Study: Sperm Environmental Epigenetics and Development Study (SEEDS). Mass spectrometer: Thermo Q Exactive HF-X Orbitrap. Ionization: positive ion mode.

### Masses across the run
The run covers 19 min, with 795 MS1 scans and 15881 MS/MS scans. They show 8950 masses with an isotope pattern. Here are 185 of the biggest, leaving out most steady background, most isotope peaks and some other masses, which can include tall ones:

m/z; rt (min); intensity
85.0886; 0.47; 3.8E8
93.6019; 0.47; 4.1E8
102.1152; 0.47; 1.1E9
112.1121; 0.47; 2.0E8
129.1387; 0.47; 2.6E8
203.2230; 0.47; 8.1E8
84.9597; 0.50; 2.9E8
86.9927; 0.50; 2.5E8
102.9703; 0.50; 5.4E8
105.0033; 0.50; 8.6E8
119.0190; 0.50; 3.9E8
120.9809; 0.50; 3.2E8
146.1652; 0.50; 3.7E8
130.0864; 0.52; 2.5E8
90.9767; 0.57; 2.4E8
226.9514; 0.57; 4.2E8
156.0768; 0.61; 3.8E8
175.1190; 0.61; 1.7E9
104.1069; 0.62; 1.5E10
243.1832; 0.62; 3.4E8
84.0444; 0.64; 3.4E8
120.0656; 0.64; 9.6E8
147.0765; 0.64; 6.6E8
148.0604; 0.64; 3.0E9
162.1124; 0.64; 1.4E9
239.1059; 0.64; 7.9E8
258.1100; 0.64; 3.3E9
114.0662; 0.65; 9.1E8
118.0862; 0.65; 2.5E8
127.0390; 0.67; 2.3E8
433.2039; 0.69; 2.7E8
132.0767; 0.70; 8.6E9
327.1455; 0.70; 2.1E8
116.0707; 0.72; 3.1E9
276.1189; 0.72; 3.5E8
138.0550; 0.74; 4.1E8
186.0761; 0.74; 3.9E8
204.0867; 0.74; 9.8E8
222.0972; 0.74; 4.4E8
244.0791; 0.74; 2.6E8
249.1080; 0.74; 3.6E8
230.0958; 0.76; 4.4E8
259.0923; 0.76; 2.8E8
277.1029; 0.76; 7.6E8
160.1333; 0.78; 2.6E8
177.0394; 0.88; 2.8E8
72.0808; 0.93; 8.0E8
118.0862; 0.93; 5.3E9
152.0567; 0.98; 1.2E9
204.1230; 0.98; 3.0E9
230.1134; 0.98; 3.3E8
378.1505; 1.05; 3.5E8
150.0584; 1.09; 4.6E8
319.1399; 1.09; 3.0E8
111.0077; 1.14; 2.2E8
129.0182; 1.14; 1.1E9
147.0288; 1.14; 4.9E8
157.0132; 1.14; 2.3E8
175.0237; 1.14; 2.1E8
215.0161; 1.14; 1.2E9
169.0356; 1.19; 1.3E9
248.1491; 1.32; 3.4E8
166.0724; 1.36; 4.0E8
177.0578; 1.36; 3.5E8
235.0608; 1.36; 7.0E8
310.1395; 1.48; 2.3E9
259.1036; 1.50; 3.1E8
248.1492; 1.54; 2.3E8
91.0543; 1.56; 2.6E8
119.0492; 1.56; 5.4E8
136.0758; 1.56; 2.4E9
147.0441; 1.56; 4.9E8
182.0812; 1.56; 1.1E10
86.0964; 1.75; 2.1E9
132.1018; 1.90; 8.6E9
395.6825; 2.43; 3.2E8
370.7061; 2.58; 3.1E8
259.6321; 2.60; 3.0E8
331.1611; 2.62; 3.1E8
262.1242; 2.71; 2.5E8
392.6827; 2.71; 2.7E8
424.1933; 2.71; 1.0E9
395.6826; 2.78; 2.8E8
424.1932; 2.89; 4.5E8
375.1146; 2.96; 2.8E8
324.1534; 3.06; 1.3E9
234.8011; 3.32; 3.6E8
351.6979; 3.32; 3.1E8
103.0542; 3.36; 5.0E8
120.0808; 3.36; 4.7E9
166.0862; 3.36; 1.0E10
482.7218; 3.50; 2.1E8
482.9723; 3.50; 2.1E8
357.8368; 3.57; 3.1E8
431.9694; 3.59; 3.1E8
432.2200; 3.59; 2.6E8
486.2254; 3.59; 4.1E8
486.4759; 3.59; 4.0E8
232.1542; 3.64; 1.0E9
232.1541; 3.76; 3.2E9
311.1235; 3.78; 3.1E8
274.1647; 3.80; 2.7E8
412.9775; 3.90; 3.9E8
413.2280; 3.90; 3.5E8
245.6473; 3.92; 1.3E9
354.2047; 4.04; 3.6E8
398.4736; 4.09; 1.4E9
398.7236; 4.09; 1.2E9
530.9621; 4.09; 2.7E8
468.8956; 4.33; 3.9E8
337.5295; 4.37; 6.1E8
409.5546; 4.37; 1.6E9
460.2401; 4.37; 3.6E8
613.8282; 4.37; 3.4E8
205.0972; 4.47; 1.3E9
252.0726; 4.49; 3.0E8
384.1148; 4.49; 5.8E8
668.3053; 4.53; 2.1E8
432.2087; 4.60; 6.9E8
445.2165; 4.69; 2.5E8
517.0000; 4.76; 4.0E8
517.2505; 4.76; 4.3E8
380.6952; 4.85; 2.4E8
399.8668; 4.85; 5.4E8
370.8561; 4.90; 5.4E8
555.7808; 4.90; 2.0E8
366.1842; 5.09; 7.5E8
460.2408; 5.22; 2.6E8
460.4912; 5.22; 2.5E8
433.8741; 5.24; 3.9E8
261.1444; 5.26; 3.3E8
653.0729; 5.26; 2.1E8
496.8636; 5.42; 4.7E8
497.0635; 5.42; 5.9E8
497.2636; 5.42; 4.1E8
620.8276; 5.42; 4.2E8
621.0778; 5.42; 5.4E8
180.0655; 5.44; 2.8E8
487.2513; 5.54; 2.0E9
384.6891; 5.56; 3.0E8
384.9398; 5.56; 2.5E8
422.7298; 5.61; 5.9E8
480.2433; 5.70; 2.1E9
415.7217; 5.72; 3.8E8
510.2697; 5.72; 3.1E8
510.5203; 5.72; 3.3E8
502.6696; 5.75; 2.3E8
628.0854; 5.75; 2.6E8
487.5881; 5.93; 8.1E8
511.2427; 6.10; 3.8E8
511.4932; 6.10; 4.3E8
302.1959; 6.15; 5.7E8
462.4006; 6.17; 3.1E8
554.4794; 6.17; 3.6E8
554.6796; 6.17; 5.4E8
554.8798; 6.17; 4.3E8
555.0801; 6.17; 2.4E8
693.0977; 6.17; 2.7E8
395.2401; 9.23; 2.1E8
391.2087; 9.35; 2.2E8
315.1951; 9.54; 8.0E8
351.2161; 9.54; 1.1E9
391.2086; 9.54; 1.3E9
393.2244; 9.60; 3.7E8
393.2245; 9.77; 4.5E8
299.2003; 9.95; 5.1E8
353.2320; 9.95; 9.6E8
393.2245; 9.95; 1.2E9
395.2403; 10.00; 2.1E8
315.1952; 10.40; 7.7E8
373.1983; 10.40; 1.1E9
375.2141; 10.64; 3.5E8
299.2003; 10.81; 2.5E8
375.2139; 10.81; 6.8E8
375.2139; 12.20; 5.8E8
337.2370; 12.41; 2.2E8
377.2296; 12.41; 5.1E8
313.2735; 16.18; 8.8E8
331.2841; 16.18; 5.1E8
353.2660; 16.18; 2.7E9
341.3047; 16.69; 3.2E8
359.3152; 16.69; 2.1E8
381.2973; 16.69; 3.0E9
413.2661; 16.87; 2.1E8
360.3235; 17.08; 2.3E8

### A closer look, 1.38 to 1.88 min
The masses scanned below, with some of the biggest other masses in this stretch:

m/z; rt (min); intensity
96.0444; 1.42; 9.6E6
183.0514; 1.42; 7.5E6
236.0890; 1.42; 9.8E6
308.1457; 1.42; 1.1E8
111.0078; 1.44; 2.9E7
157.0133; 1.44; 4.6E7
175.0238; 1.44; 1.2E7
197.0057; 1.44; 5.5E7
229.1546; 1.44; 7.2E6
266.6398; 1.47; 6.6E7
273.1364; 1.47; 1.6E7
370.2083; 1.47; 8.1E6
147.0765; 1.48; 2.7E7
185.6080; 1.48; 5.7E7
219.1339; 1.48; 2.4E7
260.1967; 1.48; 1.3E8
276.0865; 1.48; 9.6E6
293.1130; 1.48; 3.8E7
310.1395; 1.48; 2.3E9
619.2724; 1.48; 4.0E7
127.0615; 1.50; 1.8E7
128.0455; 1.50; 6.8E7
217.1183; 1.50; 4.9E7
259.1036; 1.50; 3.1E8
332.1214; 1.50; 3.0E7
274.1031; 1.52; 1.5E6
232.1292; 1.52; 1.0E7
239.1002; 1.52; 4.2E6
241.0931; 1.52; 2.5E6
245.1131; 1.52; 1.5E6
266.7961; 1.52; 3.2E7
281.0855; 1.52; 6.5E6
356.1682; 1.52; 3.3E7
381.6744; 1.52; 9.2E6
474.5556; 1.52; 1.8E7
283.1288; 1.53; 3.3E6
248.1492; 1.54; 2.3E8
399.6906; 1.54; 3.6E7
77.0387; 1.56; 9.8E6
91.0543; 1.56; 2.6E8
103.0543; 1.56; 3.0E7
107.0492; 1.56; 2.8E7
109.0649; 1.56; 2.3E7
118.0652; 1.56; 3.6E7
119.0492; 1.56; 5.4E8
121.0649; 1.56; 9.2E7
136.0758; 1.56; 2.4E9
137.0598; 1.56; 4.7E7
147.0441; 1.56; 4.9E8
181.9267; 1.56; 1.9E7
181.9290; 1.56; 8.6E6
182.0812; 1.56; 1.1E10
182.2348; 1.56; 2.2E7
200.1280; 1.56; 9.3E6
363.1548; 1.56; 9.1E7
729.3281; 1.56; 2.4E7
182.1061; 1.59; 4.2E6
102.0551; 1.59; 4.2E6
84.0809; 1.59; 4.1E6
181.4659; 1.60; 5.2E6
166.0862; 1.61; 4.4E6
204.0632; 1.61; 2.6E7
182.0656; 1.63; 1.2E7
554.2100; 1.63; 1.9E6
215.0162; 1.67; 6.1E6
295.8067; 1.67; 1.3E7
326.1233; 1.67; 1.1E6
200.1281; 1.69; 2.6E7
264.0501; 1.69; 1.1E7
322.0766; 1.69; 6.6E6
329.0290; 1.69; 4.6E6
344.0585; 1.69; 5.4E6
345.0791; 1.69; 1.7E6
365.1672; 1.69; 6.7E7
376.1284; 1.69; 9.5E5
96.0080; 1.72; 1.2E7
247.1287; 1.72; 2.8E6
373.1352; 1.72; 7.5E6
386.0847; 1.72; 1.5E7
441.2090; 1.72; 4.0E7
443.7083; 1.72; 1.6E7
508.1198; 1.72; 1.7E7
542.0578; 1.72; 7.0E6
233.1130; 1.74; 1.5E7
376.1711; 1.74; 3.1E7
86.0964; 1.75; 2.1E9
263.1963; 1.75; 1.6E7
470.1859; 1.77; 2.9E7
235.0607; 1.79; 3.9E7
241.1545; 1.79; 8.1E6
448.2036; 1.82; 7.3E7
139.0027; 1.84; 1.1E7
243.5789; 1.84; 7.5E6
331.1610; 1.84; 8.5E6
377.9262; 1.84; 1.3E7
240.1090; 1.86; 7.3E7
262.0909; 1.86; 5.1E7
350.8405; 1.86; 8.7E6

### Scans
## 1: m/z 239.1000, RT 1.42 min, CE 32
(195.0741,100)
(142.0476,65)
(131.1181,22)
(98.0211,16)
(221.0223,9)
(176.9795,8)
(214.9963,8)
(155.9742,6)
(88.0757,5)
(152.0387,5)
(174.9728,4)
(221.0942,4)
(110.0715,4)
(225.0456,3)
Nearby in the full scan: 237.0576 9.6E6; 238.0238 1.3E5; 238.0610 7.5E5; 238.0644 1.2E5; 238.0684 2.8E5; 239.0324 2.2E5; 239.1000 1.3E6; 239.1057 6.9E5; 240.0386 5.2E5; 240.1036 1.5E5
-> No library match. Formula candidates: C9H16N2NaO4+, score 0.24. Small ions: 131.1181 C6H15N2O+.

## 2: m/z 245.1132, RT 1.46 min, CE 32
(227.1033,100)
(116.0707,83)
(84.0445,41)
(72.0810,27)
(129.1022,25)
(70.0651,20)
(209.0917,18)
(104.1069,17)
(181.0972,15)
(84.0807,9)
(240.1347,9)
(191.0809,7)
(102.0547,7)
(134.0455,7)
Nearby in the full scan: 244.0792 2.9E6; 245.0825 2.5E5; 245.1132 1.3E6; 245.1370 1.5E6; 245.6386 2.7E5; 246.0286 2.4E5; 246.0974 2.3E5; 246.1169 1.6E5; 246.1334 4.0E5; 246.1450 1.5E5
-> [M+H]+ of C10H16N2O5; a weak lead is Glu-Pro, NC(CCC(=O)O)C(=O)N1CCCC1C(=O)O or something close to it. Estimated probability 0.65. Likely class: Carboxylic acids and derivatives. The spectrum may be mixed.
Fragment ions:
- 70.0651 = C4H8N+
- 72.0810 = C4H10N+
- 84.0445 = C4H6NO+
- 84.0807 = C5H10N+
- 102.0547 = C4H8NO2+
- 104.1069 = C5H14NO+
- 116.0707 = C5H10NO2+
- 129.1022 = C6H13N2O+
- 134.0455 = C4H8NO4+
- 181.0972 = C9H13N2O2+ (CH2O2 + H2O lost)
- 191.0809 = C10H11N2O2+ (3 H2O lost)
- 209.0917 = C10H13N2O3+ (2 H2O lost)
- 227.1033 = C10H15N2O4+ (H2O lost)

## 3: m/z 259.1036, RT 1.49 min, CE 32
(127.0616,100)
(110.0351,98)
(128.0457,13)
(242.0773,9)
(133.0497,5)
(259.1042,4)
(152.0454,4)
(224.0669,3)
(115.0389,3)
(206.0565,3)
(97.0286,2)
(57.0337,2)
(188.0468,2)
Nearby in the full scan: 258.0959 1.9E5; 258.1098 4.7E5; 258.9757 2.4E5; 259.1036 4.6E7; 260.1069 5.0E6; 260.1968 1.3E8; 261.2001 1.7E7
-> Acadesine, C9H14N4O5, [M+H]+, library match (level 2). SMILES N=C(O)c1ncn(C2OC(CO)C(O)C2O)c1N. Belongs to Imidazole ribonucleosides and ribonucleotides.
Fragment ions:
- 57.0337 = C3H5O+
- 97.0286 = C5H5O2+
- 110.0351 = C4H4N3O+
- 115.0389 = C5H7O3+
- 127.0616 = C4H7N4O+
- 128.0457 = C4H6N3O2+
- 133.0497 = C5H9O4+
- 152.0454 = C6H6N3O2+
- 206.0565 = C9H8N3O3+ (2 H2O + NH3 lost)
- 224.0669 = C9H10N3O4+ (H2O + NH3 lost)
- 242.0773 = C9H12N3O5+ (NH3 lost)
- 259.1042 = C9H15N4O5+ (precursor)

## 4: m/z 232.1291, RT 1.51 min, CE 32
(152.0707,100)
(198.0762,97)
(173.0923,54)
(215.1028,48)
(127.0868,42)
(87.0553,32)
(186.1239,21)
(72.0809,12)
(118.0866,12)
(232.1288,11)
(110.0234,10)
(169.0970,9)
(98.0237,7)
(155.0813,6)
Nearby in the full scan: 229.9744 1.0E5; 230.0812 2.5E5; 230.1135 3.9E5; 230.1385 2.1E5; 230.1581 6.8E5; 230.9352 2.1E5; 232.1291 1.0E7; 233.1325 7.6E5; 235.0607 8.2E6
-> C9H18N3O4+; most likely C9H17N3O4 as [M+H]+. No structure assigned. Estimated probability 0.98. Likely class: Carboxylic acids and derivatives.
Fragment ions:
- 72.0809 = C4H10N+
- 87.0553 = C3H7N2O+
- 98.0237 = C4H4NO2+
- 110.0234 = C5H4NO2+
- 118.0866 = C5H12NO2+
- 127.0868 = C6H11N2O+
- 152.0707 = C8H10NO2+
- 155.0813 = C7H11N2O2+ (C2H7NO2 lost)
- 169.0970 = C8H13N2O2+ (CH5NO2 lost)
- 173.0923 = C7H13N2O3+ (C2H5NO lost)
- 186.1239 = C8H16N3O2+ (CH2O2 lost)
- 215.1028 = C9H15N2O4+ (NH3 lost)
- 232.1288 = C9H18N3O4+ (precursor)
Structure candidates for C9H17N3O4 [M+H]+, most likely first:
- Asn-Val, CC(C)C(NC(=O)C(N)CC(N)=O)C(=O)O 0.32
- not listed 0.68

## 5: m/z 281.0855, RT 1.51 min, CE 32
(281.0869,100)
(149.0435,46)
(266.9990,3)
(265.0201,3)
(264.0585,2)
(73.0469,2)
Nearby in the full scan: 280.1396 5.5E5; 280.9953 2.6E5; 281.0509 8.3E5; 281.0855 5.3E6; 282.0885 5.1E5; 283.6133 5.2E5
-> Appears at about the same time as scan 3, and the two masses fit one molecule, C9H14N4O5, as [M+H]+ there and [M+Na]+ here. The ion is then C9H14N4NaO5+.
Fragment ions:
- 149.0435 = C4H6N4NaO+
- 264.0585 = C9H11N3NaO5+ (NH3 lost)
- 281.0869 = C9H14N4NaO5+ (precursor)
Structure candidates for C9H14N4O5 [M+Na]+, most likely first:
- Acadesine, NC(=O)c1ncn(C2OC(CO)C(O)C2O)c1N 0.47
- Nc1cn(C2OC(CO)C(O)C2O)c(=O)nc1N 0.04
- not listed 0.49

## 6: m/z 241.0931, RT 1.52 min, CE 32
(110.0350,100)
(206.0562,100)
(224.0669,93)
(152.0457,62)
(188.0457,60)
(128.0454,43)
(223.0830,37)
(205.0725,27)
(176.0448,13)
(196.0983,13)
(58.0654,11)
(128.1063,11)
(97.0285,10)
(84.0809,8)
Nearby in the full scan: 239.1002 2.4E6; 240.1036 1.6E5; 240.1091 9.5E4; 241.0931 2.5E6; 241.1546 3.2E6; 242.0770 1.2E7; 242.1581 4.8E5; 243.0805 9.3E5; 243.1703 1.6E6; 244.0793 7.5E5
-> Likely Acadesine, NC(=O)c1ncn(C2OC(CO)C(O)C2O)c1N (C9H14N4O5, [M+H-H2O]+). Estimated probability 0.78. The spectrum may be mixed.
Fragment ions:
- 58.0654 = C3H8N+
- 84.0809 = C5H10N+
- 97.0285 = C5H5O2+
- 110.0350 = C4H4N3O+
- 128.0454 = C4H6N3O2+
- 152.0457 = C6H6N3O2+ (C3H7NO2 lost)
- 176.0448 = C8H6N3O2+
- 188.0457 = C9H6N3O2+ (2 H2O + NH3 lost)
- 205.0725 = C9H9N4O2+ (2 H2O lost)
- 206.0562 = C9H8N3O3+ (H2O + NH3 lost)
- 223.0830 = C9H11N4O3+ (H2O lost)
- 224.0669 = C9H10N3O4+ (NH3 lost)
Structure candidates for C9H14N4O5 [M+H-H2O]+, most likely first:
- Acadesine, NC(=O)c1ncn(C2OC(CO)C(O)C2O)c1N 0.78
- not listed 0.22

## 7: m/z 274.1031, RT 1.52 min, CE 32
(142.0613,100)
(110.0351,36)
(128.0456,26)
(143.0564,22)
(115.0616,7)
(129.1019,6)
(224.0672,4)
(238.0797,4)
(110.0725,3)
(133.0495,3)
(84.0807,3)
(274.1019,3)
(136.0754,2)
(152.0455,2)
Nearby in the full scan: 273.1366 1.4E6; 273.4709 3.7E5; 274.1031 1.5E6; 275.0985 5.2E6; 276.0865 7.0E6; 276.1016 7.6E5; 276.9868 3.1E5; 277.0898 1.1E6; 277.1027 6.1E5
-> C10H16N3O6+; most likely C10H15N3O6 as [M+H]+. No structure assigned. Estimated probability 0.96.
Fragment ions:
- 110.0351 = C4H4N3O+
- 128.0456 = C4H6N3O2+
- 129.1019 = C6H13N2O+
- 142.0613 = C5H8N3O2+
- 224.0672 = C9H10N3O4+
- 274.1019 = C10H16N3O6+ (precursor)
Structure candidates for C10H15N3O6 [M+H]+, most likely first:
- COC(=O)c1ncn(C2OC(CO)C(O)C2O)c1N 0.46
- not listed 0.54

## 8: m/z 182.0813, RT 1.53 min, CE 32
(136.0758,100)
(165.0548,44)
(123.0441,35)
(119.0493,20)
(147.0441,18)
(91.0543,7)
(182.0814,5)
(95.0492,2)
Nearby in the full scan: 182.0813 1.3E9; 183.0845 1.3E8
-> Tyrosine, C9H11NO3, [M+H]+, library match (level 2). SMILES NC(Cc1ccc(O)cc1)C(=O)O. Compound class: Organic acids and derivatives / Carboxylic acids and derivatives.
Fragment ions:
- 91.0543 = C7H7+ (C2H5NO3 lost)
- 95.0492 = C6H7O+ (C3H5NO2 lost)
- 119.0493 = C8H7O+ (CH5NO2 lost)
- 123.0441 = C7H7O2+ (C2H5NO lost)
- 136.0758 = C8H10NO+ (CH2O2 lost)
- 147.0441 = C9H7O2+ (H2O + NH3 lost)
- 165.0548 = C9H9O3+ (NH3 lost)
- 182.0814 = C9H12NO3+ (precursor)

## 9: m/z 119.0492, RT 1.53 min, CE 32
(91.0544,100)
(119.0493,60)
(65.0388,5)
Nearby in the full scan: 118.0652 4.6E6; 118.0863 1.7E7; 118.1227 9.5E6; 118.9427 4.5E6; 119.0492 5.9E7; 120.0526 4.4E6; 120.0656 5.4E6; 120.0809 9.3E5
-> Comes out with scan 8, which has this ion among its fragments, so it may be a piece broken off in the ion source. From this scan alone: Composition C8H7O+; not identified further. Possibly formed in the source. Estimated probability 1.00.
Fragment ions:
- 65.0388 = C5H5+ (C3H2O lost)
- 91.0544 = C7H7+ (CO lost)
- 119.0493 = C8H7O+ (precursor)

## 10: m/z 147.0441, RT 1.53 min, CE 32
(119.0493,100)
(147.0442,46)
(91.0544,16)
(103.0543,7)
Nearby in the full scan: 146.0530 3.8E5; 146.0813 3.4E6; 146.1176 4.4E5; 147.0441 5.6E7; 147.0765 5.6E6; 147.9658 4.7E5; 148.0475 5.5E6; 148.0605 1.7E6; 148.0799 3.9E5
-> Appears at about the same time as scan 8, which has this ion among its fragments, so it may be a piece formed before the scan. Without that clue: Composition C9H7O2+; not identified further. Possibly formed in the source. Estimated probability 1.00.
Fragment ions:
- 91.0544 = C7H7+ (C2O2 lost)
- 103.0543 = C8H7+ (CO2 lost)
- 119.0493 = C8H7O+ (CO lost)
- 147.0442 = C9H7O2+ (precursor)

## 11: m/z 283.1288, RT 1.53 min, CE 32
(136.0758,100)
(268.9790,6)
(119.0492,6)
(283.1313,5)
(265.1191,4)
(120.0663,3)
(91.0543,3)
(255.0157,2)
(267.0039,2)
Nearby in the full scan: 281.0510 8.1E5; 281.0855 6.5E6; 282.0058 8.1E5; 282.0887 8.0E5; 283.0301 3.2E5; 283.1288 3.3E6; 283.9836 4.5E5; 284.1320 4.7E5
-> C13H19N2O5+; most likely C13H18N2O5 as [M+H]+. No structure assigned. Estimated probability 0.99. Likely class: Carboxylic acids and derivatives.
Fragment ions:
- 119.0492 = C8H7O+
- 136.0758 = C8H10NO+
- 283.1313 = C13H19N2O5+ (precursor)
Structure candidates for C13H18N2O5 [M+H]+, most likely first:
- tyrosylthreonine, CC(O)C(NC(=O)C(N)Cc1ccc(O)cc1)C(=O)O 0.48
- not listed 0.52

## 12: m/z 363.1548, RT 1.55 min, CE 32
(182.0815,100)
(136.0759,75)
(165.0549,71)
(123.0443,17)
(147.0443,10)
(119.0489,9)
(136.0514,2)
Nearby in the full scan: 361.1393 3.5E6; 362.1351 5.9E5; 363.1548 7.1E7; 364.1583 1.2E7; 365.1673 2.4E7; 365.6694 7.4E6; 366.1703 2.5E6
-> Elutes with scan 8, and together they fit one molecule, C9H11NO3, as [M+H]+ there and [2M+H]+ here. So this ion is probably C18H23N2O6+.
Fragment ions:
- 119.0489 = C8H7O+
- 123.0443 = C7H7O2+
- 136.0759 = C8H10NO+
- 147.0443 = C9H7O2+
- 165.0549 = C9H9O3+
- 182.0815 = C9H12NO3+

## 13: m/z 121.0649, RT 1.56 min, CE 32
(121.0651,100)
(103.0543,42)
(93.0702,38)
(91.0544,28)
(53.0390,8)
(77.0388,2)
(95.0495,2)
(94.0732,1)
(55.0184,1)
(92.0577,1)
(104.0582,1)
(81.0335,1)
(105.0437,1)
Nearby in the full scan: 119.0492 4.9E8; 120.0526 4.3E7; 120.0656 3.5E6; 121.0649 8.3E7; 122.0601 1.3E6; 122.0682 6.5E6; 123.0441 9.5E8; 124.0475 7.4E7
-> Composition C8H9O+; not identified further. Possibly formed in the source. Estimated probability 1.00.
Fragment ions:
- 53.0390 = C4H5+ (C4H4O lost)
- 77.0388 = C6H5+ (C2H4O lost)
- 91.0544 = C7H7+ (CH2O lost)
- 93.0702 = C7H9+ (CO lost)
- 95.0495 = C6H7O+ (C2H2 lost)
- 103.0543 = C8H7+ (H2O lost)
- 121.0651 = C8H9O+ (precursor)

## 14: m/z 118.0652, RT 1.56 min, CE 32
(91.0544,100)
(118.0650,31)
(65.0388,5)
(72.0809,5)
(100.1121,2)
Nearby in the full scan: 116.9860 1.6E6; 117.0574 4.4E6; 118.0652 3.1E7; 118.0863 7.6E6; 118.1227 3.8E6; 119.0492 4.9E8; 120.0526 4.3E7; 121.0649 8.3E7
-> Composition C8H8N+; not identified further. Estimated probability 1.00. Likely class: Indoles and derivatives.
Fragment ions:
- 65.0388 = C5H5+ (C3H3N lost)
- 91.0544 = C7H7+ (HCN lost)
- 118.0650 = C8H8N+ (precursor)

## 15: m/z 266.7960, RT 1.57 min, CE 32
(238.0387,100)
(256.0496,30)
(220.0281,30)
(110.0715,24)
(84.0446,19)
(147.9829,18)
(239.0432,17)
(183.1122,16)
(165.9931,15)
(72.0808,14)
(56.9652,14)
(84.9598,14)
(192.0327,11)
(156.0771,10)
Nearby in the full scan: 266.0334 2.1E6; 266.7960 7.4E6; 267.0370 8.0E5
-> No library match. Formula: undetermined.

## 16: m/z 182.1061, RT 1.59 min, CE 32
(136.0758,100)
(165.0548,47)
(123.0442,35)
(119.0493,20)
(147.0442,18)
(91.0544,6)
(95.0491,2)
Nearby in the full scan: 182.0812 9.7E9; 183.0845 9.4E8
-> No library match. Formula: undetermined. Small ions: 136.0758 C8H10NO+, 123.0442 C7H7O2+. Possible markers: 136.0758 (tyrosine immonium). The spectrum may be mixed.

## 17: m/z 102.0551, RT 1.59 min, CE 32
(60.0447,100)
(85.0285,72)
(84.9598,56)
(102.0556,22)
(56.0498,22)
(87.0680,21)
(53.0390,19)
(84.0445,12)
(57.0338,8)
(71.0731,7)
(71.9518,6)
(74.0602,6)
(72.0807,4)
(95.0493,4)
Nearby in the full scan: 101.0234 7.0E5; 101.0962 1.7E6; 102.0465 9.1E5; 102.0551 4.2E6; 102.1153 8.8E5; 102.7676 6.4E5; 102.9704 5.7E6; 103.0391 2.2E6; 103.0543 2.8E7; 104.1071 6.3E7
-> Composition C4H8NO2+; not identified further. Possibly formed in the source. Estimated probability 0.99.
Fragment ions:
- 56.0498 = C3H6N+ (CH2O2 lost)
- 57.0338 = C3H5O+ (CH3NO lost)
- 60.0447 = C2H6NO+ (C2H2O lost)
- 74.0602 = C3H8NO+ (CO lost)
- 84.0445 = C4H6NO+ (H2O lost)
- 85.0285 = C4H5O2+ (NH3 lost)
- 102.0556 = C4H8NO2+ (precursor)

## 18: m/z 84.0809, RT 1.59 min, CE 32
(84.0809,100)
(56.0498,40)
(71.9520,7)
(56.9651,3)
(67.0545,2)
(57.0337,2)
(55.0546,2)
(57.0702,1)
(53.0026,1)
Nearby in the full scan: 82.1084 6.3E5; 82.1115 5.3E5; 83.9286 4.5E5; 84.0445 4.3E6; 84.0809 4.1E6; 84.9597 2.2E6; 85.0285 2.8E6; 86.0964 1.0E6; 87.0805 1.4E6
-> Composition C5H10N+; not identified further. Estimated probability 1.00.
Fragment ions:
- 55.0546 = C4H7+ (CH3N lost)
- 56.0498 = C3H6N+ (C2H4 lost)
- 67.0545 = C5H7+ (NH3 lost)
- 84.0809 = C5H10N+ (precursor)
Structure candidates, most likely first:
- Prolinol, OCC1CCCN1 as [M+H-H2O]+ 0.13
- piperidin-3-ol, OC1CCCNC1 as [M+H-H2O]+ 0.10
- Tetrahydropyridine, C1=CNCCC1 as [M+H]+ 0.05
- not listed 0.72

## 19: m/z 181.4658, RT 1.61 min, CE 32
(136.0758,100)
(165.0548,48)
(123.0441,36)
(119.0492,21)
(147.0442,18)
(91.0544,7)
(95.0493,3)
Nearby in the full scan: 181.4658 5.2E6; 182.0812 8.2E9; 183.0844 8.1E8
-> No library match. Formula: undetermined. The spectrum may be mixed.

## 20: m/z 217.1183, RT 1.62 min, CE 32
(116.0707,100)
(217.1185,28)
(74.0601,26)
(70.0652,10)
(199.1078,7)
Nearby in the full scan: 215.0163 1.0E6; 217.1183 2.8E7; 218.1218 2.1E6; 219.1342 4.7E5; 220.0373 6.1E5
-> [M+H]+ of H-thr-pro-oh (C9H16N2O4); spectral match. C(N)(C(=O)N1CCCC1C(=O)O)C(C)O. Compound class: Carboxylic acids and derivatives.
Fragment ions:
- 70.0652 = C4H8N+ pyrrolinium (proline/pyrrolidine immonium)
- 74.0601 = C3H8NO+
- 116.0707 = C5H10NO2+
- 199.1078 = C9H15N2O3+ (H2O lost)
- 217.1185 = C9H17N2O4+ (precursor)

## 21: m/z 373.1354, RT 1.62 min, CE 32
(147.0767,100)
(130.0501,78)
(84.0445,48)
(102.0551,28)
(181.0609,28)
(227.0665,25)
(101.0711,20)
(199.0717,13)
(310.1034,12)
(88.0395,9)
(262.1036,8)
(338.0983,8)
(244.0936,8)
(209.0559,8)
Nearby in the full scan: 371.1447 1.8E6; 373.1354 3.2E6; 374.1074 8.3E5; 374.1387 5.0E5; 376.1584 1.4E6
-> Composition C14H21N4O8+; not identified further. Estimated probability 1.00.
Fragment ions:
- 84.0445 = C4H6NO+
- 88.0395 = C3H6NO2+
- 101.0711 = C4H9N2O+
- 102.0551 = C4H8NO2+
- 130.0501 = C5H8NO3+
- 147.0767 = C5H11N2O3+
- 181.0609 = C8H9N2O3+
- 199.0717 = C8H11N2O4+
- 209.0559 = C9H9N2O4+
- 227.0665 = C9H11N2O5+
- 244.0936 = C9H14N3O5+
- 262.1036 = C9H16N3O6+
- 310.1034 = C13H16N3O6+ (CH5NO2 lost)
- 338.0983 = C14H16N3O7+ (H2O + NH3 lost)

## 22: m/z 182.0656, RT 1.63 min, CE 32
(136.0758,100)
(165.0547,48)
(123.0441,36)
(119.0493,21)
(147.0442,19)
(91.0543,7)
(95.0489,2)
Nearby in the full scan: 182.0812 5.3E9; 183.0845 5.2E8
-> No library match. Formula: undetermined. The spectrum may be mixed.

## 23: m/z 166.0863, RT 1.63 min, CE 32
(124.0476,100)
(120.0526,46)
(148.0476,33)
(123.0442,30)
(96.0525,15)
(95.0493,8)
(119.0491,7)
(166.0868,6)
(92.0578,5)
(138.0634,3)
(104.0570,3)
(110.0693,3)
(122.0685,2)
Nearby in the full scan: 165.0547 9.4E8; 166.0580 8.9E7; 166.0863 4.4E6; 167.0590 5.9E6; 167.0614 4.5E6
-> Composition C9H12NO2+; not identified further. Some main peaks are unassigned, so the spectrum may be mixed. The spectrum may be mixed.

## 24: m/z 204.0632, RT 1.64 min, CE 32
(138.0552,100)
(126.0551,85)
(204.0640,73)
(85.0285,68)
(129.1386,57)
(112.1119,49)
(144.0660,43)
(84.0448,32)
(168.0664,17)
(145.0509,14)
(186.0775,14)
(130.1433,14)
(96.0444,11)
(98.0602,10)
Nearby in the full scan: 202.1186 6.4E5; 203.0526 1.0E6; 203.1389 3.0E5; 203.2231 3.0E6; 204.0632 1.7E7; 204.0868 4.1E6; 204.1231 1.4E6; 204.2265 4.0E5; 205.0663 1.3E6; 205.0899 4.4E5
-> Composition C9H11NNaO3+; not identified further. Another ion of the same compound would help confirm this. Estimated probability 0.95.
Fragment ions:
- 84.0448 = C4H6NO+
- 85.0285 = C4H5O2+
- 96.0444 = C5H6NO+
- 98.0602 = C5H8NO+
- 126.0551 = C6H8NO2+ (C3H3NaO lost)
- 138.0552 = C7H8NO2+ (C2H3NaO lost)
- 144.0660 = C6H10NO3+ (C3HNa lost)
- 145.0509 = C7H8NNaO+•
- 168.0664 = C8H10NO3+ (CHNa lost)
- 204.0640 = C9H11NNaO3+ (precursor)

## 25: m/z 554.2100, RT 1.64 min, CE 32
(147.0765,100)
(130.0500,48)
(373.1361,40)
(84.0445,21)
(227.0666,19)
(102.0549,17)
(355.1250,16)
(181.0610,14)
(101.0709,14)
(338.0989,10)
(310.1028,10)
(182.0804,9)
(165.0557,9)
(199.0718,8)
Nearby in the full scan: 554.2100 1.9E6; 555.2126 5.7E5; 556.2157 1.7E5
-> C23H32N5O11+; most likely C23H31N5O11 as [M+H]+. No structure assigned. Estimated probability 0.99. Likely class: Polypeptides.
Fragment ions:
- 84.0445 = C4H6NO+
- 101.0709 = C4H9N2O+
- 102.0549 = C4H8NO2+
- 130.0500 = C5H8NO3+
- 147.0765 = C5H11N2O3+
- 165.0557 = C9H9O3+
- 181.0610 = C8H9N2O3+
- 182.0804 = C9H12NO3+
- 199.0718 = C8H11N2O4+
- 227.0666 = C9H11N2O5+
- 310.1028 = C13H16N3O6+
- 338.0989 = C14H16N3O7+
- 373.1361 = C14H21N4O8+
Structure candidates for C23H31N5O11 [M+H]+, most likely first:
- NC(=O)CCC(NC(=O)C(CC(=O)O)NC(=O)C(N)CCC(=O)O)C(=O)NC(Cc1ccc(O)cc1)C(=O)O (in silico) 0.11
- NC(=O)CCC(NC(=O)CC(NC(=O)C(N)CCC(=O)O)C(=O)NC(Cc1ccc(O)cc1)C(=O)O)C(=O)O (in silico) 0.03
- not listed 0.86

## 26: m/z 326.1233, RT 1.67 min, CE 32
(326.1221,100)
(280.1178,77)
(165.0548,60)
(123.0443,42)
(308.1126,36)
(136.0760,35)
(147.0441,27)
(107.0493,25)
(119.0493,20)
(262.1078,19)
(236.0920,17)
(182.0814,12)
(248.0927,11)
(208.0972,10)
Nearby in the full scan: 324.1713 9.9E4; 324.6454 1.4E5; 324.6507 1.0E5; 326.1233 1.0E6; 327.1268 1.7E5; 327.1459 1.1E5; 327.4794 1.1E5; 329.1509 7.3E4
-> Composition C15H20NO7+; not identified further. Estimated probability 1.00. Likely class: Carboxylic acids and derivatives.
Fragment ions:
- 107.0493 = C7H7O+
- 119.0493 = C8H7O+
- 123.0443 = C7H7O2+
- 136.0760 = C8H10NO+
- 147.0441 = C9H7O2+
- 165.0548 = C9H9O3+
- 182.0814 = C9H12NO3+
- 208.0972 = C11H14NO3+
- 236.0920 = C12H14NO4+ (C3H6O3 lost)
- 248.0927 = C13H14NO4+ (C2H6O3 lost)
- 262.1078 = C14H16NO4+ (CH2O2 + H2O lost)
- 280.1178 = C14H18NO5+ (CH2O2 lost)
- 308.1126 = C15H18NO6+ (H2O lost)
- 326.1221 = C15H20NO7+ (precursor)

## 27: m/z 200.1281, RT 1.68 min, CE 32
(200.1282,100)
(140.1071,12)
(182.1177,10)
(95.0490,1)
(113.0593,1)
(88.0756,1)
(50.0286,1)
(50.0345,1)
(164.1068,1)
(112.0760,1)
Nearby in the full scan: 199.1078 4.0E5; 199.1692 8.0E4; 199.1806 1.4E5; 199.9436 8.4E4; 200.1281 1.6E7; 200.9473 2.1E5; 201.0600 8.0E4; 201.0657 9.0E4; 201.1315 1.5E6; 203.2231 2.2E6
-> C10H18NO3+; most likely C10H17NO3 as [M+H]+. No structure assigned. Estimated probability 0.85.
Fragment ions:
- 88.0756 = C4H10NO+
- 95.0490 = C6H7O+
- 112.0760 = C6H10NO+ (C4H8O2 lost)
- 113.0593 = C6H9O2+ (C4H9NO lost)
- 140.1071 = C8H14NO+ (C2H4O2 lost)
- 164.1068 = C10H14NO+ (2 H2O lost)
- 182.1177 = C10H16NO2+ (H2O lost)
- 200.1282 = C10H18NO3+ (precursor)
Structure candidates for C10H17NO3 [M+H]+, most likely first:
- O=C(O)CC1(O)CCN2CCCC2C1 0.15
- not listed 0.85

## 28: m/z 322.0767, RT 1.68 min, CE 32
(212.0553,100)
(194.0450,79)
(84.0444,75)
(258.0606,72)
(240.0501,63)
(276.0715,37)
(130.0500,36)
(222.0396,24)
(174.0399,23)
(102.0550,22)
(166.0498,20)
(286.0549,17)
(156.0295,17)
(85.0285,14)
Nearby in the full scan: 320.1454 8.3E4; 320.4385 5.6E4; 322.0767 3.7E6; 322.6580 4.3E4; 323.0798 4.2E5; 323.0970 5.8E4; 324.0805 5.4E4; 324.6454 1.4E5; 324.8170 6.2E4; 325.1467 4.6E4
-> C11H16NO10+; most likely C11H15NO10 as [M+H]+. No structure assigned. Estimated probability 0.99. Likely class: Carboxylic acids and derivatives.
Fragment ions:
- 84.0444 = C4H6NO+
- 85.0285 = C4H5O2+
- 102.0550 = C4H8NO2+
- 130.0500 = C5H8NO3+
- 156.0295 = C6H6NO4+
- 166.0498 = C8H8NO3+
- 174.0399 = C6H8NO5+
- 194.0450 = C9H8NO4+
- 212.0553 = C9H10NO5+
- 222.0396 = C10H8NO5+
- 240.0501 = C10H10NO6+
- 258.0606 = C10H12NO7+ (CH2O2 + H2O lost)
- 276.0715 = C10H14NO8+ (CH2O2 lost)
- 286.0549 = C11H12NO8+ (2 H2O lost)
Structure candidates for C11H15NO10 [M+H]+, most likely first:
- O=C(O)CCC(NC(=O)CC(O)(CC(=O)O)C(=O)O)C(=O)O 0.37
- O=C(O)CCC(NC(=O)C(O)(CC(=O)O)CC(=O)O)C(=O)O 0.11
- NC(CCC(=O)O)C(=O)OC(CC(=O)O)(CC(=O)O)C(=O)O 0.06
- not listed 0.46

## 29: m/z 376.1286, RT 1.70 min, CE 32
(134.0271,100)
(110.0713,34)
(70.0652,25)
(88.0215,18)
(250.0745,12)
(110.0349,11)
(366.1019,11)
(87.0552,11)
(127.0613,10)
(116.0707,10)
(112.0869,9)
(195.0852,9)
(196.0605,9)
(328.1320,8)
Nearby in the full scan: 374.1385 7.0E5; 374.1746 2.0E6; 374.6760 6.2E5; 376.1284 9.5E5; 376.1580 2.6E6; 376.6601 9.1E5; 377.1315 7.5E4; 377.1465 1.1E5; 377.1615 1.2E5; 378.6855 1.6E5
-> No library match. Formula candidates: C13H22N5O6S+, score 0.36. Small ions: 116.0707 C5H10NO2+, 112.0869 C5H10N3+, 110.0713 C5H8N3+, 110.0349 C4H4N3O+, 87.0552 C3H7N2O+, 70.0652 C4H8N+. Possible markers: 110.0713 (histidine immonium), 70.0652 (proline immonium). The spectrum may be mixed.

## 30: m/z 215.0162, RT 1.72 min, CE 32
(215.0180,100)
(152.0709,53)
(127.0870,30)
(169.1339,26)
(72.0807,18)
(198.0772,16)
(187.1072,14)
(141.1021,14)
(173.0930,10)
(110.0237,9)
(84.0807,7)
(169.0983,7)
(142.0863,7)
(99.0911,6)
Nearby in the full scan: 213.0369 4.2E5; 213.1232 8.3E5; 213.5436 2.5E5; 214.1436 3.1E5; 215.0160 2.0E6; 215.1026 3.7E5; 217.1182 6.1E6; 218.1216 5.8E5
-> Likely inorganic or metal-containing ion. A better scan would help confirm this. Estimated probability 0.78.

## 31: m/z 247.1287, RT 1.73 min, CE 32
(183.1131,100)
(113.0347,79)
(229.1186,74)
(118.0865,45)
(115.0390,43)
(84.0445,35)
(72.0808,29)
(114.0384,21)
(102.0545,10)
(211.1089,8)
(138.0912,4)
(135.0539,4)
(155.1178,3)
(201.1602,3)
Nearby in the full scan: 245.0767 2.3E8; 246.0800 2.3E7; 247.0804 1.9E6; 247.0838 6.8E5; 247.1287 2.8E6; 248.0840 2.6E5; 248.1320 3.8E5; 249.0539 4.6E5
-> [M+H]+ of C10H18N2O5; a weak lead is H-glu-val-oh, CC(C)C(NC(=O)C(N)CCC(=O)O)C(=O)O or something close to it. Estimated probability 0.61. Likely class: Carboxylic acids and derivatives.
Fragment ions:
- 72.0808 = C4H10N+
- 84.0445 = C4H6NO+
- 102.0545 = C4H8NO2+
- 113.0347 = C4H5N2O2+
- 115.0390 = C5H7O3+
- 118.0865 = C5H12NO2+
- 138.0912 = C8H12NO+
- 183.1131 = C9H15N2O2+ (CH2O2 + H2O lost)
- 229.1186 = C10H17N2O4+ (H2O lost)

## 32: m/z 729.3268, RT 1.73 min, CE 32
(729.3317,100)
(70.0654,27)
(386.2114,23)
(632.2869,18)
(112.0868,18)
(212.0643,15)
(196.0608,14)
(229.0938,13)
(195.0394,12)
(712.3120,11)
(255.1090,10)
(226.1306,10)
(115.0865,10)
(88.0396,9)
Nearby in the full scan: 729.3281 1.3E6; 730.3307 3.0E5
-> C27H45N12O12+; most likely C27H44N12O12 as [M+H]+. No structure assigned. Estimated probability 0.90. Likely class: Peptidomimetics. A better scan would help confirm this.
Fragment ions:
- 70.0654 = C4H8N+
- 88.0396 = C3H6NO2+
- 112.0868 = C5H10N3+
- 115.0865 = C5H11N2O+
- 195.0394 = C8H7N2O4+
- 196.0608 = C9H10NO4+
- 226.1306 = C9H16N5O2+
- 255.1090 = C10H15N4O4+
- 729.3317 = C27H45N12O12+ (precursor)
Structure candidates for C27H44N12O12 [M+H]+, most likely first:
- N=C(N)NCCCC(NC(=O)C(CC(=O)O)NC(=O)C(CC(N)=O)NC(=O)C(N)CC(N)=O)C(=O)NC(CC(N)=O)C(=O)N1CCCC1C(=O)O (in silico) 0.15
- not listed 0.85

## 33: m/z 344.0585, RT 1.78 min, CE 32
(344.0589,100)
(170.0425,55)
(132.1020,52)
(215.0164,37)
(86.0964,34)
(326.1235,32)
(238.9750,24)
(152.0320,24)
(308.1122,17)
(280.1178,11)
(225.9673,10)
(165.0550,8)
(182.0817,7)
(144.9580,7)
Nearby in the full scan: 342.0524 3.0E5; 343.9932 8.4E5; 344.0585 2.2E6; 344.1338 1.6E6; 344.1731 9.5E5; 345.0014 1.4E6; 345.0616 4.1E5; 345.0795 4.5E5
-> Appears at about the same time as scan 28, and the two masses fit one molecule, C11H15NO10, as [M+H]+ there and [M+Na]+ here. So this ion is probably C11H15NNaO10+.
Fragment ions:
- 86.0964 = C5H12N+
- 152.0320 = C5H7NNaO3+
- 165.0550 = C9H9O3+
- 170.0425 = C5H9NNaO4+
- 182.0817 = C9H12NO3+
- 215.0164 = C6H8NaO7+
- 344.0589 = C11H15NNaO10+ (precursor)
Structure candidates for C11H15NO10 [M+Na]+, most likely first:
- O=C(O)CCC(NC(=O)CC(O)(CC(=O)O)C(=O)O)C(=O)O 0.16
- O=C(O)CCC(NC(=O)C(O)(CC(=O)O)CC(=O)O)C(=O)O 0.05
- not listed 0.79

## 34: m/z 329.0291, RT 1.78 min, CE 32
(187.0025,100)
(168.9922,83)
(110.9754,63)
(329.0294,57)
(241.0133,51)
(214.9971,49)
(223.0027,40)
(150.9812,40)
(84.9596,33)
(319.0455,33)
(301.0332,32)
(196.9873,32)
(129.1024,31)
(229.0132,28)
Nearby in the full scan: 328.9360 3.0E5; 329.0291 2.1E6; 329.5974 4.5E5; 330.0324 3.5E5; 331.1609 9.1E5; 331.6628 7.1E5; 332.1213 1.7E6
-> Likely calcium adduct ion: CaC10H13N2O8+. Estimated probability 0.76.

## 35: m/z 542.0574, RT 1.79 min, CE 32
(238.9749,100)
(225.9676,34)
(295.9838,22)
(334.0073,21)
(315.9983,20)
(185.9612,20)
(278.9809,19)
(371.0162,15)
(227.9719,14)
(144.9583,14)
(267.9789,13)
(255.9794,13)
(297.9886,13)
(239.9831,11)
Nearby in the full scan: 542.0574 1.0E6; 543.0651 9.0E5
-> Likely inorganic or metal-containing ion. Estimated probability 0.80.

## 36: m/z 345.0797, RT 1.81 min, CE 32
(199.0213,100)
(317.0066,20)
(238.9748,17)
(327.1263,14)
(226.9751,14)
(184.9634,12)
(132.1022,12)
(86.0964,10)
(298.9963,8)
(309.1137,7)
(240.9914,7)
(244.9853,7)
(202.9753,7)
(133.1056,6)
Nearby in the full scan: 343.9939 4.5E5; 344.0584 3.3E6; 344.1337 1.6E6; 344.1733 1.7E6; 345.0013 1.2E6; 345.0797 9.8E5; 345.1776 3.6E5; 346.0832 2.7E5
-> Likely iron adduct ion: FeC17H21O4+. Estimated probability 0.76. The spectrum may be mixed.

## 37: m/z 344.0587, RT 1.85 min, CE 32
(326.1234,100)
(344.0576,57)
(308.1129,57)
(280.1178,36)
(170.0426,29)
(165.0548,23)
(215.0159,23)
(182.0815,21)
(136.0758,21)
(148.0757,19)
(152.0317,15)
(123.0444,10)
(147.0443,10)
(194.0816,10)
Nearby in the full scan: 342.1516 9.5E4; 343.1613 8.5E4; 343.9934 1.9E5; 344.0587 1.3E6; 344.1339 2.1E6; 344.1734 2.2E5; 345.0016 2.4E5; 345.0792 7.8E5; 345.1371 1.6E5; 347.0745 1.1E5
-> Appears at about the same time as scan 28, and together they fit one molecule, C11H15NO10, as [M+H]+ there and [M+Na]+ here. That would make the ion C11H15NNaO10+.

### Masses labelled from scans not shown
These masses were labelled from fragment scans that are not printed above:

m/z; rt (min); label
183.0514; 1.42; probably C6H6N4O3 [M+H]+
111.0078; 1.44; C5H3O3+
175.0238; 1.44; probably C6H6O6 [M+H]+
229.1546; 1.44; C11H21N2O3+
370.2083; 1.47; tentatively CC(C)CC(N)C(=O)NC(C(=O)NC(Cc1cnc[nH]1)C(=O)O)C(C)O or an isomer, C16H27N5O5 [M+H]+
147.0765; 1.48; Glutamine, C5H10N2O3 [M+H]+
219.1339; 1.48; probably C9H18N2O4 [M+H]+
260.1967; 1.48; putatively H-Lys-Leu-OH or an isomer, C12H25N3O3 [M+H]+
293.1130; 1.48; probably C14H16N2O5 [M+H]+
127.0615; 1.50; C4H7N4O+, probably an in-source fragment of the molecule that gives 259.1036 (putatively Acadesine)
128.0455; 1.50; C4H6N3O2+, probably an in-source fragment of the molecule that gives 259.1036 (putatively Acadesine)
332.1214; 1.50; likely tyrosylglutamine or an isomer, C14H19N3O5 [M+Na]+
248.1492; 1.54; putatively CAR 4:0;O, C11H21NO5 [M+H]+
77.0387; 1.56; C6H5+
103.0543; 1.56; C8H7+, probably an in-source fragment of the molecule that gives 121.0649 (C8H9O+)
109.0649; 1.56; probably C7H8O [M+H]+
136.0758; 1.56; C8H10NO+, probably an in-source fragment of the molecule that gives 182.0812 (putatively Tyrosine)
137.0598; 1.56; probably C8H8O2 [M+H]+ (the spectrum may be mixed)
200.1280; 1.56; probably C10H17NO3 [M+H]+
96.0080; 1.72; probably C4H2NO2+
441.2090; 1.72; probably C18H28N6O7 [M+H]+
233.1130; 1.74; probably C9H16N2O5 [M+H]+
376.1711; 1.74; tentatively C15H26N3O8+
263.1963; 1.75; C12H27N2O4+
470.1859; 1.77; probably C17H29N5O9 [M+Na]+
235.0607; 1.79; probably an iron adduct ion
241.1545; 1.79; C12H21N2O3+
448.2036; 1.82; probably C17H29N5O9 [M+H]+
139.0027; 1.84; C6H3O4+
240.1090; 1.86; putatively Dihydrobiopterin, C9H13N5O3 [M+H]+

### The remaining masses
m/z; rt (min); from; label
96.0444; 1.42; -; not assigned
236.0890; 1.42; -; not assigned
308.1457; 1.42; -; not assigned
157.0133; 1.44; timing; probably [M+H-H2O]+ of the molecule that gives 175.0238 (C6H6O6)
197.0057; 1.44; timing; probably [M+Na]+ of the molecule that gives 175.0238 (C6H6O6)
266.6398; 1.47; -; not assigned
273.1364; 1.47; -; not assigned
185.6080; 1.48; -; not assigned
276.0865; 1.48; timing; probably [M+H-NH3]+ of the molecule that gives 293.1130 (C14H16N2O5)
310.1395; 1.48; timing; probably [M+H]+ of the molecule that gives 332.1214 (likely tyrosylglutamine or an isomer)
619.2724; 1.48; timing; probably [2M+H]+ of the molecule that gives 332.1214 (likely tyrosylglutamine or an isomer)
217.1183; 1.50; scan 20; putatively H-thr-pro-oh, C9H16N2O4 [M+H]+
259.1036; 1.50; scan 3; putatively Acadesine, C9H14N4O5 [M+H]+
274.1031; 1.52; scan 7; probably C10H15N3O6 [M+H]+
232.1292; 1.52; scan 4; probably C9H17N3O4 [M+H]+
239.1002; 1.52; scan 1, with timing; probably [M+Na]+ of the molecule that gives 217.1183 (putatively H-thr-pro-oh)
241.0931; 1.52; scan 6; likely Acadesine, C9H14N4O5 [M+H-H2O]+ (the spectrum may be mixed)
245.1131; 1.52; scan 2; tentatively Glu-Pro or an isomer, C10H16N2O5 [M+H]+ (the spectrum may be mixed)
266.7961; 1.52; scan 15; not assigned
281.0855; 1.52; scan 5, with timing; probably [M+Na]+ of the molecule that gives 259.1036 (putatively Acadesine)
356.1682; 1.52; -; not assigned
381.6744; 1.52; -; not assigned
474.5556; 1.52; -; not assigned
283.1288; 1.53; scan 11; probably C13H18N2O5 [M+H]+
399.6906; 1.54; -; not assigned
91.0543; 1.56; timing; probably [M+H-H2O]+ of the molecule that gives 109.0649 (C7H8O)
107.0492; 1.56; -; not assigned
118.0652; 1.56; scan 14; C8H8N+
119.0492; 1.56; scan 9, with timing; C8H7O+, probably an in-source fragment of the molecule that gives 182.0812 (putatively Tyrosine)
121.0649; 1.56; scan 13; C8H9O+
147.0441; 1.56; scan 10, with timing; C9H7O2+, probably an in-source fragment of the molecule that gives 182.0812 (putatively Tyrosine)
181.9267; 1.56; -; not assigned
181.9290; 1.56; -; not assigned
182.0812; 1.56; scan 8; putatively Tyrosine, C9H11NO3 [M+H]+
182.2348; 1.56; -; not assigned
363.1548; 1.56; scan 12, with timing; probably [2M+H]+ of the molecule that gives 182.0812 (putatively Tyrosine)
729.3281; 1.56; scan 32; probably C27H44N12O12 [M+H]+
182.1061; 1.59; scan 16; not assigned
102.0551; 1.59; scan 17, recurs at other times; C4H8NO2+ (perhaps background, or a peak's tail)
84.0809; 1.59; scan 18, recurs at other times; C5H10N+ (perhaps background, or a peak's tail)
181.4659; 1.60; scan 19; not assigned
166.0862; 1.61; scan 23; probably C9H12NO2+ (the spectrum may be mixed)
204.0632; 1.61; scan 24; probably C9H11NNaO3+
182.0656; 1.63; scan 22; not assigned
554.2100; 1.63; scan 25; probably C23H31N5O11 [M+H]+
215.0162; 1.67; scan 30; probably an inorganic or metal-containing ion
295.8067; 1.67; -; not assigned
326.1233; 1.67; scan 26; C15H20NO7+
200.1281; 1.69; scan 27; probably C10H17NO3 [M+H]+
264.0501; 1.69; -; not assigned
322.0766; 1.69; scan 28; probably C11H15NO10 [M+H]+
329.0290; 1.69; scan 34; probably a calcium adduct ion
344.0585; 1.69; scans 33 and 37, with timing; probably [M+Na]+ of the molecule that gives 322.0766 (C11H15NO10)
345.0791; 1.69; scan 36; probably an iron adduct ion
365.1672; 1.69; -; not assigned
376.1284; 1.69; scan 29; not assigned
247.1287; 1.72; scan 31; tentatively H-glu-val-oh or an isomer, C10H18N2O5 [M+H]+
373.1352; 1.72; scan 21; C14H21N4O8+
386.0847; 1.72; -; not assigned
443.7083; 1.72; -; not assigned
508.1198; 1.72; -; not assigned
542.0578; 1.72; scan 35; probably an inorganic or metal-containing ion
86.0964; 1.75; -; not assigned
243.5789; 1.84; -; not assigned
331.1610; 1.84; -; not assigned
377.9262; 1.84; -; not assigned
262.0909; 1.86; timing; probably [M+Na]+ of the molecule that gives 240.1090 (putatively Dihydrobiopterin)
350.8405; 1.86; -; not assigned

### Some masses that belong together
- At 1.44 min, 3 masses probably come from one molecule, C6H6O6: 175.0238 [M+H]+, 197.0057 [M+Na]+ and 157.0133 [M+H-H2O]+.
- At 1.48 min, 2 masses probably come from one molecule, C14H16N2O5: 293.1130 [M+H]+ and 276.0865 [M+H-NH3]+.
- At 1.50 min, 4 masses probably come from one molecule, putatively Acadesine (C9H14N4O5): 259.1036 [M+H]+, 281.0855 [M+Na]+, 127.0615 fragment and 128.0455 fragment.
- At 1.50 min, 2 masses probably come from one molecule, putatively H-thr-pro-oh (C9H16N2O4): 217.1183 [M+H]+ and 239.1002 [M+Na]+.
- At 1.50 min, 3 masses probably come from one molecule, likely tyrosylglutamine or an isomer (C14H19N3O5): 332.1214 [M+Na]+, 310.1395 [M+H]+ and 619.2724 [2M+H]+.
- At 1.56 min, 5 masses probably come from one molecule, putatively Tyrosine (C9H11NO3): 182.0812 [M+H]+, 363.1548 [2M+H]+, 119.0492 fragment, 136.0758 fragment and 147.0441 fragment.
- At 1.56 min, 2 masses probably come from one molecule, C7H8O: 109.0649 [M+H]+ and 91.0543 [M+H-H2O]+.
- At 1.69 min, 2 masses probably come from one molecule, C11H15NO10: 322.0766 [M+H]+ and 344.0585 [M+Na]+.
- At 1.86 min, 2 masses probably come from one molecule, putatively Dihydrobiopterin (C9H13N5O3): 240.1090 [M+H]+ and 262.0909 [M+Na]+.